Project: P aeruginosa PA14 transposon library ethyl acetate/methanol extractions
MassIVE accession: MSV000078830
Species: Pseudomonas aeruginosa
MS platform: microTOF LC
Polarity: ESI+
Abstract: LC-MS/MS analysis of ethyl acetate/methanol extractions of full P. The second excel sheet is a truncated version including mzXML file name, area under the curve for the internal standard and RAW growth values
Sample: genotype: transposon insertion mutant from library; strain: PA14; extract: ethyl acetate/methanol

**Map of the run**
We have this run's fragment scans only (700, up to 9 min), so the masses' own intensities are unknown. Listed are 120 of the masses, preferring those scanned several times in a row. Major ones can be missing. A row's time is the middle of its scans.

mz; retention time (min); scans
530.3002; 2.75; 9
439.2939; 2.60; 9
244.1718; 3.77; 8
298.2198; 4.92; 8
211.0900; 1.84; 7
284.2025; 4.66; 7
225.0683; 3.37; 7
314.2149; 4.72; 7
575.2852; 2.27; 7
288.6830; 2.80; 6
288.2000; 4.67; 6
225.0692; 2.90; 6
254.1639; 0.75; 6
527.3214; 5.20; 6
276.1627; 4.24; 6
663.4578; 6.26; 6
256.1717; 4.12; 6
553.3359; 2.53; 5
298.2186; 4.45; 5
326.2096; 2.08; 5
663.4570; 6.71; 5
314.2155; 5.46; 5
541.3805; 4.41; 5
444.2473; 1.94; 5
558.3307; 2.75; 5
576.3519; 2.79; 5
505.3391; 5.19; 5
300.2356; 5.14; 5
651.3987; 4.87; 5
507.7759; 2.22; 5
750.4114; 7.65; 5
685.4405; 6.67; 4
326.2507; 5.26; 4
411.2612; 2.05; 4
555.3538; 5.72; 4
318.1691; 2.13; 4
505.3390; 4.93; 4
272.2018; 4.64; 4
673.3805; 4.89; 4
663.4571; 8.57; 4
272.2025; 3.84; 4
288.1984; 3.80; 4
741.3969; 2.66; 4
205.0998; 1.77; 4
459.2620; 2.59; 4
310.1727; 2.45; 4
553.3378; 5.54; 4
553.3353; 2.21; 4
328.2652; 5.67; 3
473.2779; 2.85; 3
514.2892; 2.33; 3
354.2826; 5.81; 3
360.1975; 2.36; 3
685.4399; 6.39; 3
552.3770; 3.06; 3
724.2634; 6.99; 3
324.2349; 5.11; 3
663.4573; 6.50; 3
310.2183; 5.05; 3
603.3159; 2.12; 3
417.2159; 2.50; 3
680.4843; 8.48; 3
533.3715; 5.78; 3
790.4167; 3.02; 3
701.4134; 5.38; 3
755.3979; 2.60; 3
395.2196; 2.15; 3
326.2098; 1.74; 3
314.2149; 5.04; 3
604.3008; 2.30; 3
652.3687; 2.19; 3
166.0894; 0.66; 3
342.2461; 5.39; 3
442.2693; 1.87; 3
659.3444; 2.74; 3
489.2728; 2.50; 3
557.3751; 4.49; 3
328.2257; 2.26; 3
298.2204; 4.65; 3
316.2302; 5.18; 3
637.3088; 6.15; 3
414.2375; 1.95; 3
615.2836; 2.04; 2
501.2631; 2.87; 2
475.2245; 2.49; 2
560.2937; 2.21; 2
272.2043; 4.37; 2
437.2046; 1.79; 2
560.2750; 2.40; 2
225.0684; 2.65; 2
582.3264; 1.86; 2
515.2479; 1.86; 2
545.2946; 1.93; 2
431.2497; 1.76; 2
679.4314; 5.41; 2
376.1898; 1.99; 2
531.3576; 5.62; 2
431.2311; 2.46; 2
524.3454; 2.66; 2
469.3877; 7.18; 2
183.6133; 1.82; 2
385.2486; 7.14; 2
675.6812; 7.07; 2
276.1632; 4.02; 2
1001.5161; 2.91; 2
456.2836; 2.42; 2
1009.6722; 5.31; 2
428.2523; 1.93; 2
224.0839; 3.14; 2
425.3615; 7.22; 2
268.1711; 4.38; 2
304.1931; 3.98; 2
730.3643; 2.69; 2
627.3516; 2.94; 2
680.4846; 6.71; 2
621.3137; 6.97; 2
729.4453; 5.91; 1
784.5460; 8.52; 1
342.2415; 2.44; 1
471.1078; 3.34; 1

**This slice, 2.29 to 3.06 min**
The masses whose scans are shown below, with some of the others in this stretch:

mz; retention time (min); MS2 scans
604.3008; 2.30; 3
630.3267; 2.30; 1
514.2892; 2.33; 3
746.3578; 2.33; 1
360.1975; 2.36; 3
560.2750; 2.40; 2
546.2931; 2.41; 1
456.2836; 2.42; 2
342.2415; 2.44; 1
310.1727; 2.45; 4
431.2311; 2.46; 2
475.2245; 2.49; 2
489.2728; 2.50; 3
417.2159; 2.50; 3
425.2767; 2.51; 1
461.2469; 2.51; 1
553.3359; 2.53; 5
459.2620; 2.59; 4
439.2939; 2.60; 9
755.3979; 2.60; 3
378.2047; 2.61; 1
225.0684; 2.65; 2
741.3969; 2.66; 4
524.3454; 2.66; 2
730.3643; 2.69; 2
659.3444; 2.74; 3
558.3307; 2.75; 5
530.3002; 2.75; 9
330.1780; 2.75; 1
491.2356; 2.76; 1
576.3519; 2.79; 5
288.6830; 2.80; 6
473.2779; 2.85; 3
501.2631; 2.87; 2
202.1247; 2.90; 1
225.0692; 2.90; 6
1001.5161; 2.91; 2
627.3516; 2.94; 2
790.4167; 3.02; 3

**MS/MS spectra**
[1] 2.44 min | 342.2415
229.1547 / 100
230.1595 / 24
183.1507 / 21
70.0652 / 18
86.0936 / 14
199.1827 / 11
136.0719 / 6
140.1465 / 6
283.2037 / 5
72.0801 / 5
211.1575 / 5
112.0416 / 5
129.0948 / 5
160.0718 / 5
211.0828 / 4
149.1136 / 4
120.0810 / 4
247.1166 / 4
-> Ion formula probably C17H32N3O4+. This scan alone may not settle the call. Estimated probability 0.74.
Candidates for C17H31N3O4 [M+H]+, with the chance of each:
  diprotin A, CCC(C)C(N)C(=O)N1CCCC1C(=O)NC(C(=O)O)C(C)CC (20%)
  Leu-Pro-Ile, CCC(C)C(NC(=O)C1CCCN1C(=O)C(N)CC(C)C)C(=O)O (6%)
  Ile-Pro-Leu, CCC(C)C(N)C(=O)N1CCCC1C(=O)NC(CC(C)C)C(=O)O (5%)
  not listed (69%)
Assigned peaks:
  70.0652: C4H8N+
  72.0801: C4H10N+
  136.0719: C3H10N3O3+
  160.0718: C5H10N3O3+
  183.1507: C10H19N2O+
  199.1827: C11H23N2O+
  229.1547: C11H21N2O3+
  283.2037: C15H27N2O3+ loss of C2H5NO

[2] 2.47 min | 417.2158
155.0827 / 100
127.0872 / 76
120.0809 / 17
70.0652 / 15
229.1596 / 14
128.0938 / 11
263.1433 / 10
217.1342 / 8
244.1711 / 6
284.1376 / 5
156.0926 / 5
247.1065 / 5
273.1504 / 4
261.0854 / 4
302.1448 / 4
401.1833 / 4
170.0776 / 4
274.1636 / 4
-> Ion C21H29N4O5+, likely [M+H]+ of C21H28N4O5; structure open. This scan alone may not settle the call. Estimated probability 0.84.
Candidates for C21H28N4O5 [M+H]+, with the chance of each:
  NCC(=O)N1CCCC1C(=O)NC(Cc1ccccc1)C(=O)N1CCCC1C(=O)O (in silico) (12%)
  not listed (88%)
Assigned peaks:
  70.0652: C4H8N+
  120.0809: C8H10N+
  127.0872: C6H11N2O+
  155.0827: C7H11N2O2+
  170.0776: C3H12N3O5+
  217.1342: C13H17N2O+
  229.1596: C16H21O+
  244.1711: C16H22NO+
  261.0854: C13H13N2O4+
  263.1433: C19H19O+
  273.1504: C17H21O3+
  274.1636: C13H24NO5+
  284.1376: C16H18N3O2+
  401.1833: C20H25N4O5+ loss of CH4

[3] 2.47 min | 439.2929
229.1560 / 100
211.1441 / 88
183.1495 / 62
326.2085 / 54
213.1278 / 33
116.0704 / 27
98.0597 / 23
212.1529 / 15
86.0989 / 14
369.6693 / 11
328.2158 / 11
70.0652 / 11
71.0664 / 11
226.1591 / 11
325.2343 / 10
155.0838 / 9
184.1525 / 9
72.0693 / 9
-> Ion formula probably C22H39N4O5+. Estimated probability 0.58.
Assigned peaks:
  70.0652: C4H8N+
  98.0597: C5H8NO+
  116.0704: C5H10NO2+
  155.0838: C12H11+
  183.1495: C10H19N2O+
  211.1441: C11H19N2O2+
  213.1278: C15H17O+
  226.1591: C16H20N+
  325.2343: C19H33O4+

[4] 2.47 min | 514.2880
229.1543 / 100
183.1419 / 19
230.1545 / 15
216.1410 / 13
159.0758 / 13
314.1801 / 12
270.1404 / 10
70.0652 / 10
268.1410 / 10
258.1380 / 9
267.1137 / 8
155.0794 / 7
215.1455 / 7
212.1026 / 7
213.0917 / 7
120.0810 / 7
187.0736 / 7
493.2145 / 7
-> Ion C23H40N5O8+, likely [M+H]+ of C23H39N5O8; structure open. This scan alone may not settle the call. Estimated probability 0.89.
Assigned peaks:
  70.0652: C4H8N+
  120.0810: C8H10N+
  159.0758: C6H11N2O3+
  212.1026: C9H14N3O3+
  213.0917: C14H13O2+
  215.1455: C15H19O+
  229.1543: C11H21N2O3+
  230.1545: C15H20NO+
  258.1380: C6H20N5O6+
  270.1404: C7H20N5O6+

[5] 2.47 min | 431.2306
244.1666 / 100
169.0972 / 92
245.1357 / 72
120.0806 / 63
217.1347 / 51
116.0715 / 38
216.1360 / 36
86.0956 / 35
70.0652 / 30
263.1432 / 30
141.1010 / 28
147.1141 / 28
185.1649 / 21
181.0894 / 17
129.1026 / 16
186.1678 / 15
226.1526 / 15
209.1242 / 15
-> Ion C22H31N4O5+, likely [M+H]+ of C22H30N4O5; structure open. This scan alone may not settle the call. Estimated probability 0.80.
Candidates for C22H30N4O5 [M+H]+, with the chance of each:
  CC(N)C(=O)N1CCCC1C(=O)NC(Cc1ccccc1)C(=O)N1CCCC1C(=O)O (in silico) (16%)
  not listed (84%)
Assigned peaks:
  70.0652: C4H8N+
  86.0956: C5H12N+
  116.0715: C5H10NO2+
  120.0806: C8H10N+
  129.1026: C6H13N2O+
  141.1010: C7H13N2O+
  147.1141: C6H15N2O2+
  169.0972: C8H13N2O2+
  185.1649: C10H21N2O+
  209.1242: C6H17N4O4+
  217.1347: C13H17N2O+
  226.1526: C11H20N3O2+
  244.1666: C11H22N3O3+
  245.1357: C12H21O5+
  263.1432: C19H19O+

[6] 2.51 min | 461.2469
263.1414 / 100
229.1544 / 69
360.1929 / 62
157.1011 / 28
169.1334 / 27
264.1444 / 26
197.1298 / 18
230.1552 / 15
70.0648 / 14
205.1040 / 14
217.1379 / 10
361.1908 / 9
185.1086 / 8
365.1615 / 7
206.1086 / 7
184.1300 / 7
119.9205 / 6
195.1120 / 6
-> Ion formula probably C20H37N4O6S+. This scan alone may not settle the call. Estimated probability 0.72.
Candidates for C20H36N4O6S [M+H]+, with the chance of each:
  CCC(C)C(NC(=O)C1CCCN1C(=O)C(CCSC)NC(=O)C(N)C(C)O)C(=O)O (in silico) (8%)
  CSCCC(NC(=O)C(N)C(C)O)C(=O)N1CCCC1C(=O)NC(CC(C)C)C(=O)O (in silico) (4%)
  not listed (88%)
Assigned peaks:
  70.0648: C4H8N+
  157.1011: C12H13+
  169.1334: C9H17N2O+
  195.1120: C10H15N2O2+
  197.1298: C10H17N2O2+
  205.1040: C13H17S+
  217.1379: C10H21N2OS+
  229.1544: C11H21N2O3+

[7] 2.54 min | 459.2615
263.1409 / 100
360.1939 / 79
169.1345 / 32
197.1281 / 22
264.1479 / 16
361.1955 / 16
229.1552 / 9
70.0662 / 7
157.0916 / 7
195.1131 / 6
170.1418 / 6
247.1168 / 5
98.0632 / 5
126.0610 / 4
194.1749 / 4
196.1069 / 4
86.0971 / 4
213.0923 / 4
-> Ion C24H35N4O5+, likely [M+H]+ of C24H34N4O5; structure open. This scan alone may not settle the call. Estimated probability 0.72.
Candidates for C24H34N4O5 [M+H]+, with the chance of each:
  CC(C)C(N)C(=O)N1CCCC1C(=O)N1CCCC1C(=O)NC(Cc1ccccc1)C(=O)O (in silico) (10%)
  CC(C)C(N)C(=O)N1CCCC1C(=O)NC(Cc1ccccc1)C(=O)N1CCCC1C(=O)O (in silico) (4%)
  not listed (86%)
Assigned peaks:
  70.0662: C4H8N+
  169.1345: C9H17N2O+
  195.1131: C10H15N2O2+
  196.1069: C9H14N3O2+
  197.1281: C10H17N2O2+
  229.1552: C11H21N2O3+
  264.1479: C17H18N3+
  360.1939: C19H26N3O4+ loss of C5H9NO

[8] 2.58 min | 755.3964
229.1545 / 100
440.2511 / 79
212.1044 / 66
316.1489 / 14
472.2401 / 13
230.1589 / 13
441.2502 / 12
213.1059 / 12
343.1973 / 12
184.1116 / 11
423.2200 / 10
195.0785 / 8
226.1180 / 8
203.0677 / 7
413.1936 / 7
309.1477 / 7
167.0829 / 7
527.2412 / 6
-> Ion C33H55N8O12+, likely [M+H]+ of C33H54N8O12; structure open. Estimated probability 0.87.
Assigned peaks:
  167.0829: C8H11N2O2+
  184.1116: C13H14N+
  226.1180: C10H16N3O3+

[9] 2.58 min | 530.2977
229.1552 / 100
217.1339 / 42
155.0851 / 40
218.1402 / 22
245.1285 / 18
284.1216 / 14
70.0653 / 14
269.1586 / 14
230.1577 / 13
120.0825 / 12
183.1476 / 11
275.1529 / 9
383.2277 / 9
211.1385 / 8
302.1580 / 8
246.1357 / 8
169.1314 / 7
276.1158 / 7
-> Ion formula probably C27H40N5O6+. This scan alone may not settle the call. Estimated probability 0.64.
Candidates for C27H39N5O6 [M+H]+, with the chance of each:
  CCC(C)C(NC(=O)C1CCCN1C(=O)CNC(=O)C1CCCN1C(=O)C(N)Cc1ccccc1)C(=O)O (20%)
  CC(C)CC(NC(=O)C1CCCN1C(=O)CNC(=O)C1CCCN1C(=O)C(N)Cc1ccccc1)C(=O)O (in silico) (4%)
  not listed (76%)
Assigned peaks:
  70.0653: C4H8N+
  120.0825: C8H10N+
  155.0851: C12H11+
  211.1385: C6H19N4O4+
  217.1339: C13H17N2O+
  229.1552: C11H21N2O3+
  245.1285: C14H17N2O2+
  269.1586: C12H21N4O3+
  284.1216: C12H18N3O5+
  383.2277: C18H31N4O5+

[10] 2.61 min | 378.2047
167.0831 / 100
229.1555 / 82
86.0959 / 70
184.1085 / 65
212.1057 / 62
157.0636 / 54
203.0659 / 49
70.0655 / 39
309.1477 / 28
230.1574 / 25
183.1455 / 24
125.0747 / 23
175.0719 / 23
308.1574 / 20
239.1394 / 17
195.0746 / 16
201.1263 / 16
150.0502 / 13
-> Ion formula probably C19H28N3O5+. This scan alone may not settle the call. Estimated probability 0.75.
Assigned peaks:
  70.0655: C4H8N+
  86.0959: C5H12N+
  150.0502: C3H8N3O4+
  167.0831: C8H11N2O2+
  175.0719: C6H11N2O4+
  184.1085: C8H14N3O2+
  195.0746: C9H11N2O3+
  201.1263: C14H17O+
  203.0659: C7H11N2O5+
  212.1057: C14H14NO+
  229.1555: C11H21N2O3+
  239.1394: C12H19N2O3+
  308.1574: C15H22N3O4+ loss of C4H6O

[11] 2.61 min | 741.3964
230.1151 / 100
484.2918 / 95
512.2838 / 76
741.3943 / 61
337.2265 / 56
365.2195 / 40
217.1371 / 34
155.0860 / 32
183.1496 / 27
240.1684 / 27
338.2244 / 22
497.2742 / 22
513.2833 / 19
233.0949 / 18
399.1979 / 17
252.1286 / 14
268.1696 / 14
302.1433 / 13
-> Tentatively CCC(C)C(NC(=O)C1CCCN1C(=O)CNC(=O)C1CCCN1C(=O)C(N)Cc1ccccc1)C(=O)N1CCCC1C(=O)NC(CC(N)=O)C(=O)O or a related isomer (C36H52N8O9, [M+H]+). Estimated probability 0.60.
Assigned peaks:
  155.0860: C12H11+
  183.1496: C10H19N2O+
  252.1286: C7H18N5O5+
  338.2244: C21H28N3O+
  741.3943: C36H53N8O9+ (precursor)

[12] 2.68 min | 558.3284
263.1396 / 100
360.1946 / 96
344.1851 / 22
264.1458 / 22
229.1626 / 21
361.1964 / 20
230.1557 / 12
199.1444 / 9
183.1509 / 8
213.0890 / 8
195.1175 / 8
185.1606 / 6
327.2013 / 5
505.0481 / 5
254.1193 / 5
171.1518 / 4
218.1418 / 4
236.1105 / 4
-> Ion formula probably C29H44N5O6+. Estimated probability 0.55.
Assigned peaks:
  183.1509: C10H19N2O+
  195.1175: C15H15+
  199.1444: C10H19N2O2+
  230.1557: C15H20NO+
  236.1105: C9H18NO6+
  254.1193: C16H16NO2+
  263.1396: C14H19N2O3+
  327.2013: C15H27N4O4+
  360.1946: C19H26N3O4+

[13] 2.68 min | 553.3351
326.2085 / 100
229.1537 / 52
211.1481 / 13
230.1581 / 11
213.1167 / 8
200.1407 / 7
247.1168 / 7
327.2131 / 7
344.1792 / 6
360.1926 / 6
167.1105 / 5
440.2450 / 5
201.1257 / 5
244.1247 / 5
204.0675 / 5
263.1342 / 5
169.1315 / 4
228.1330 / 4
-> Tentatively CCC(C)C(NC(=O)C(N)CC(N)=O)C(=O)N1CCCC1C(=O)N1CCCC1C(=O)NC(CC(C)C)C(=O)O or a related isomer (C26H44N6O7, [M+H]+). This scan alone may not settle the call. Estimated probability 0.50.
Candidates for C26H44N6O7 [M+H]+, with the chance of each:
  CCC(C)C(NC(=O)C(N)CC(N)=O)C(=O)N1CCCC1C(=O)N1CCCC1C(=O)NC(CC(C)C)C(=O)O (25%)
  CCC(C)C(NC(=O)C1CCCN1C(=O)C1CCCN1C(=O)C(NC(=O)C(N)CC(N)=O)C(C)CC)C(=O)O (in silico) (7%)
  not listed (68%)
Assigned peaks:
  211.1481: C16H19+
  228.1330: C10H18N3O3+
  229.1537: C11H21N2O3+
  244.1247: C5H18N5O6+
  263.1342: C9H19N4O5+
  344.1792: C15H26N3O6+
  440.2450: C20H34N5O6+

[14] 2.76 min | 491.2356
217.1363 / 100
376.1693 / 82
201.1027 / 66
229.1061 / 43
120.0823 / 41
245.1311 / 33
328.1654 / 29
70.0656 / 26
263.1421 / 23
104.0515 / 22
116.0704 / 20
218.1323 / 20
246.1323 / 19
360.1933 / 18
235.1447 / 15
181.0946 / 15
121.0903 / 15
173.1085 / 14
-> Ion formula probably C24H35N4O5S+. This scan alone may not settle the call. Estimated probability 0.63.
Assigned peaks:
  70.0656: C4H8N+
  104.0515: C4H10NS+
  116.0704: C5H10NO2+
  173.1085: C11H13N2+
  201.1027: C12H13N2O+
  217.1363: C10H21N2OS+
  218.1323: C9H20N3OS+

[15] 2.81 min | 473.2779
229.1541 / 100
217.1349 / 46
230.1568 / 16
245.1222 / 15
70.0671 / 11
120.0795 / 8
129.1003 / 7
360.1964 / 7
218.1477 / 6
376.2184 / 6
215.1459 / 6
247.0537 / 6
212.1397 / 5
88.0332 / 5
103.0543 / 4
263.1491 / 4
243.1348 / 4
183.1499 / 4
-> Ion C25H37N4O5+, likely [M+H]+ of C25H36N4O5; structure open. Estimated probability 0.93. Likely class: Polypeptides. This scan alone may not settle the call.
Candidates for C25H36N4O5 [M+H]+, with the chance of each:
  CCC(C)C(NC(=O)C1CCCN1C(=O)C(Cc1ccccc1)NC(=O)C1CCCN1)C(=O)O (in silico) (17%)
  CC(C)CC(NC(=O)C1CCCN1C(=O)C(Cc1ccccc1)NC(=O)C1CCCN1)C(=O)O (in silico) (3%)
  not listed (80%)
Assigned peaks:
  103.0543: C8H7+
  120.0795: C8H10N+
  129.1003: C6H13N2O+
  212.1397: C10H18N3O2+
  217.1349: C13H17N2O+
  218.1477: C9H20N3O3+
  229.1541: C11H21N2O3+
  243.1348: C11H19N2O4+
  245.1222: C9H17N4O4+
  263.1491: C13H19N4O2+
  360.1964: C24H26NO2+

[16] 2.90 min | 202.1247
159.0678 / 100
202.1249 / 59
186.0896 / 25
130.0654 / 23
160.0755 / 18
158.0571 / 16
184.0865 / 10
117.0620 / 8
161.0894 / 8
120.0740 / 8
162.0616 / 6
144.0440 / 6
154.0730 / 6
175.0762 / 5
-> Ion C13H16NO+, likely [M+H]+ of C13H15NO; structure open. Estimated probability 0.79. Likely class: Quinolines and derivatives.
Candidates for C13H15NO [M+H]+, with the chance of each:
  2-butyl-1H-quinolin-4-one, CCCCc1cc(=O)c2ccccc2[nH]1 (25%)
  2-(2-methylpropyl)-1H-quinolin-4-one, CC(C)Cc1cc(=O)c2ccccc2[nH]1 (3%)
  not listed (72%)
Assigned peaks:
  130.0654: C9H8N+ loss of C4H8O
  144.0440: C9H6NO+ loss of C4H10
  160.0755: C10H10NO+ loss of C3H6
  186.0896: C12H12NO+ loss of CH4
  202.1249: C13H16NO+ (precursor)

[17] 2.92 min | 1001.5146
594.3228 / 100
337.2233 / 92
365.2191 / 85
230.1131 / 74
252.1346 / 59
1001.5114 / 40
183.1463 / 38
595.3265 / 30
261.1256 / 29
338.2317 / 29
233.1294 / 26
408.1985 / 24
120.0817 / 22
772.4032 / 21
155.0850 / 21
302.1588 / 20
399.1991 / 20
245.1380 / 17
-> Tentatively CCC(C)C(NC(=O)C1CCCN1C(=O)CNC(=O)C1CCCN1C(=O)C(Cc1ccccc1)NC(=O)C1CCCN1C(=O)C(N)Cc1ccc(O)cc1)C(=O)N1CCCC1C(=O)NC(CC(N)=O)C(=O)O or a related isomer (C50H68N10O12, [M+H]+). Estimated probability 0.50.
Candidates for C50H68N10O12 [M+H]+, with the chance of each:
  CCC(C)C(NC(=O)C1CCCN1C(=O)CNC(=O)C1CCCN1C(=O)C(Cc1ccccc1)NC(=O)C1CCCN1C(=O)C(N)Cc1ccc(O)cc1)C(=O)N1CCCC1C(=O)NC(CC(N)=O)C(=O)O (38%)
  not listed (62%)
Assigned peaks:
  120.0817: C8H10N+
  155.0850: C12H11+
  233.1294: C13H17N2O2+
  252.1346: C12H18N3O3+
  1001.5114: C50H69N10O12+ (precursor)

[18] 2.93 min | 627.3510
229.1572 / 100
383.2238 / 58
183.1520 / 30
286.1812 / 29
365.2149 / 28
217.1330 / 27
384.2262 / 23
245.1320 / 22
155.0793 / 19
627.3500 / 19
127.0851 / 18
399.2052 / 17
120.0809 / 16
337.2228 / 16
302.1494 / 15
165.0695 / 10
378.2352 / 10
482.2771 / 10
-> Tentatively Isoleucine, L-prolyl-phenylalanyl-prolylglycyl-prolyl-, CCC(C)C(NC(=O)C1CCCN1C(=O)CNC(=O)C1CCCN1C(=O)C(Cc1ccccc1)NC(=O)C1CCCN1)C(=O)O or a related isomer (C32H46N6O7, [M+H]+). Estimated probability 0.67. Likely class: Polypeptides.
Assigned peaks:
  120.0809: C8H10N+
  165.0695: C13H9+
  217.1330: C13H17N2O+
  245.1320: C19H17+
  286.1812: C18H24NO2+
  399.2052: C21H27N4O4+
  627.3500: C32H47N6O7+ (precursor)

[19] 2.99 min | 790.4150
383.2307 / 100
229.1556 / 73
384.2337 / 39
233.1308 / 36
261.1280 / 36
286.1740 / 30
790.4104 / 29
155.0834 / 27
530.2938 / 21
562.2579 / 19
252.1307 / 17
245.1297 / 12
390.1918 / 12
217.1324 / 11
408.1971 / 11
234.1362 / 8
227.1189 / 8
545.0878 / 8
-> Tentatively CCC(C)C(NC(=O)C1CCCN1C(=O)CNC(=O)C1CCCN1C(=O)C(Cc1ccccc1)NC(=O)C1CCCN1C(=O)C(N)Cc1ccc(O)cc1)C(=O)O or a related isomer (C41H55N7O9, [M+H]+). Estimated probability 0.66.
Assigned peaks:
  155.0834: C7H11N2O2+
  217.1324: C13H17N2O+
  227.1189: C14H15N2O+
  229.1556: C11H21N2O3+
  252.1307: C7H18N5O5+
  790.4104: C41H56N7O9+ (precursor)

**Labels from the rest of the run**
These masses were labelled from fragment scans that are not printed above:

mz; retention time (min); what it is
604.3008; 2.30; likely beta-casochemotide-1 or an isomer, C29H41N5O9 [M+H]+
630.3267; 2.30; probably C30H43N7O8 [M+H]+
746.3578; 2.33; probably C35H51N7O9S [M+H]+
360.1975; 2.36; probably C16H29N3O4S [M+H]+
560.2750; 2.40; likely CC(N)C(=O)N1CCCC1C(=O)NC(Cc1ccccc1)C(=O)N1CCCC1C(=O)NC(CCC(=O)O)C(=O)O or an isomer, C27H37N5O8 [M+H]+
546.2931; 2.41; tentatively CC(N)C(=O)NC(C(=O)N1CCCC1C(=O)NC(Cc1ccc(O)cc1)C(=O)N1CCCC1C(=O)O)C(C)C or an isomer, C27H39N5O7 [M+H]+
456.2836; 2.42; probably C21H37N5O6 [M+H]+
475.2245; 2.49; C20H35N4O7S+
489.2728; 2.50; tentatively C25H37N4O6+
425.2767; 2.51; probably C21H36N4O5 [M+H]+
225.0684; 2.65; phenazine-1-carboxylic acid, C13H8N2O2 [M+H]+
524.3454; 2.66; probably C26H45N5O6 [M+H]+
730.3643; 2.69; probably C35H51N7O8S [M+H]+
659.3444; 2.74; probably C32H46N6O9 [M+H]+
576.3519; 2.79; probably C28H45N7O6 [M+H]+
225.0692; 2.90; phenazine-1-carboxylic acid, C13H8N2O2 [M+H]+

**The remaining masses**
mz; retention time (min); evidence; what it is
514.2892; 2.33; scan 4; probably C23H39N5O8 [M+H]+
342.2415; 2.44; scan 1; tentatively C17H32N3O4+
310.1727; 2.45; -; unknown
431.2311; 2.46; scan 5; probably C22H30N4O5 [M+H]+
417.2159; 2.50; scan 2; probably C21H28N4O5 [M+H]+
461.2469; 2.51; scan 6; tentatively C20H37N4O6S+
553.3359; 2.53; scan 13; tentatively CCC(C)C(NC(=O)C(N)CC(N)=O)C(=O)N1CCCC1C(=O)N1CCCC1C(=O)NC(CC(C)C)C(=O)O or an isomer, C26H44N6O7 [M+H]+
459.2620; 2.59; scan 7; probably C24H34N4O5 [M+H]+
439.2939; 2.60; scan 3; tentatively C22H39N4O5+
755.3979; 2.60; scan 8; probably C33H54N8O12 [M+H]+
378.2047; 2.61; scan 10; tentatively C19H28N3O5+
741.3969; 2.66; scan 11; tentatively CCC(C)C(NC(=O)C1CCCN1C(=O)CNC(=O)C1CCCN1C(=O)C(N)Cc1ccccc1)C(=O)N1CCCC1C(=O)NC(CC(N)=O)C(=O)O or an isomer, C36H52N8O9 [M+H]+
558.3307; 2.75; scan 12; tentatively C29H44N5O6+
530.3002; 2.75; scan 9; tentatively C27H40N5O6+
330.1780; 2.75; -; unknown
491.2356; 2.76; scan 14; tentatively C24H35N4O5S+
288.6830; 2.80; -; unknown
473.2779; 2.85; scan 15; probably C25H36N4O5 [M+H]+
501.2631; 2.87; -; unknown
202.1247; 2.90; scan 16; probably C13H15NO [M+H]+
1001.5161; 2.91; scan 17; tentatively CCC(C)C(NC(=O)C1CCCN1C(=O)CNC(=O)C1CCCN1C(=O)C(Cc1ccccc1)NC(=O)C1CCCN1C(=O)C(N)Cc1ccc(O)cc1)C(=O)N1CCCC1C(=O)NC(CC(N)=O)C(=O)O or an isomer, C50H68N10O12 [M+H]+
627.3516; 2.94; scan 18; tentatively Isoleucine, L-prolyl-phenylalanyl-prolylglycyl-prolyl- or an isomer, C32H46N6O7 [M+H]+
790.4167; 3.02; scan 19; tentatively CCC(C)C(NC(=O)C1CCCN1C(=O)CNC(=O)C1CCCN1C(=O)C(Cc1ccccc1)NC(=O)C1CCCN1C(=O)C(N)Cc1ccc(O)cc1)C(=O)O or an isomer, C41H55N7O9 [M+H]+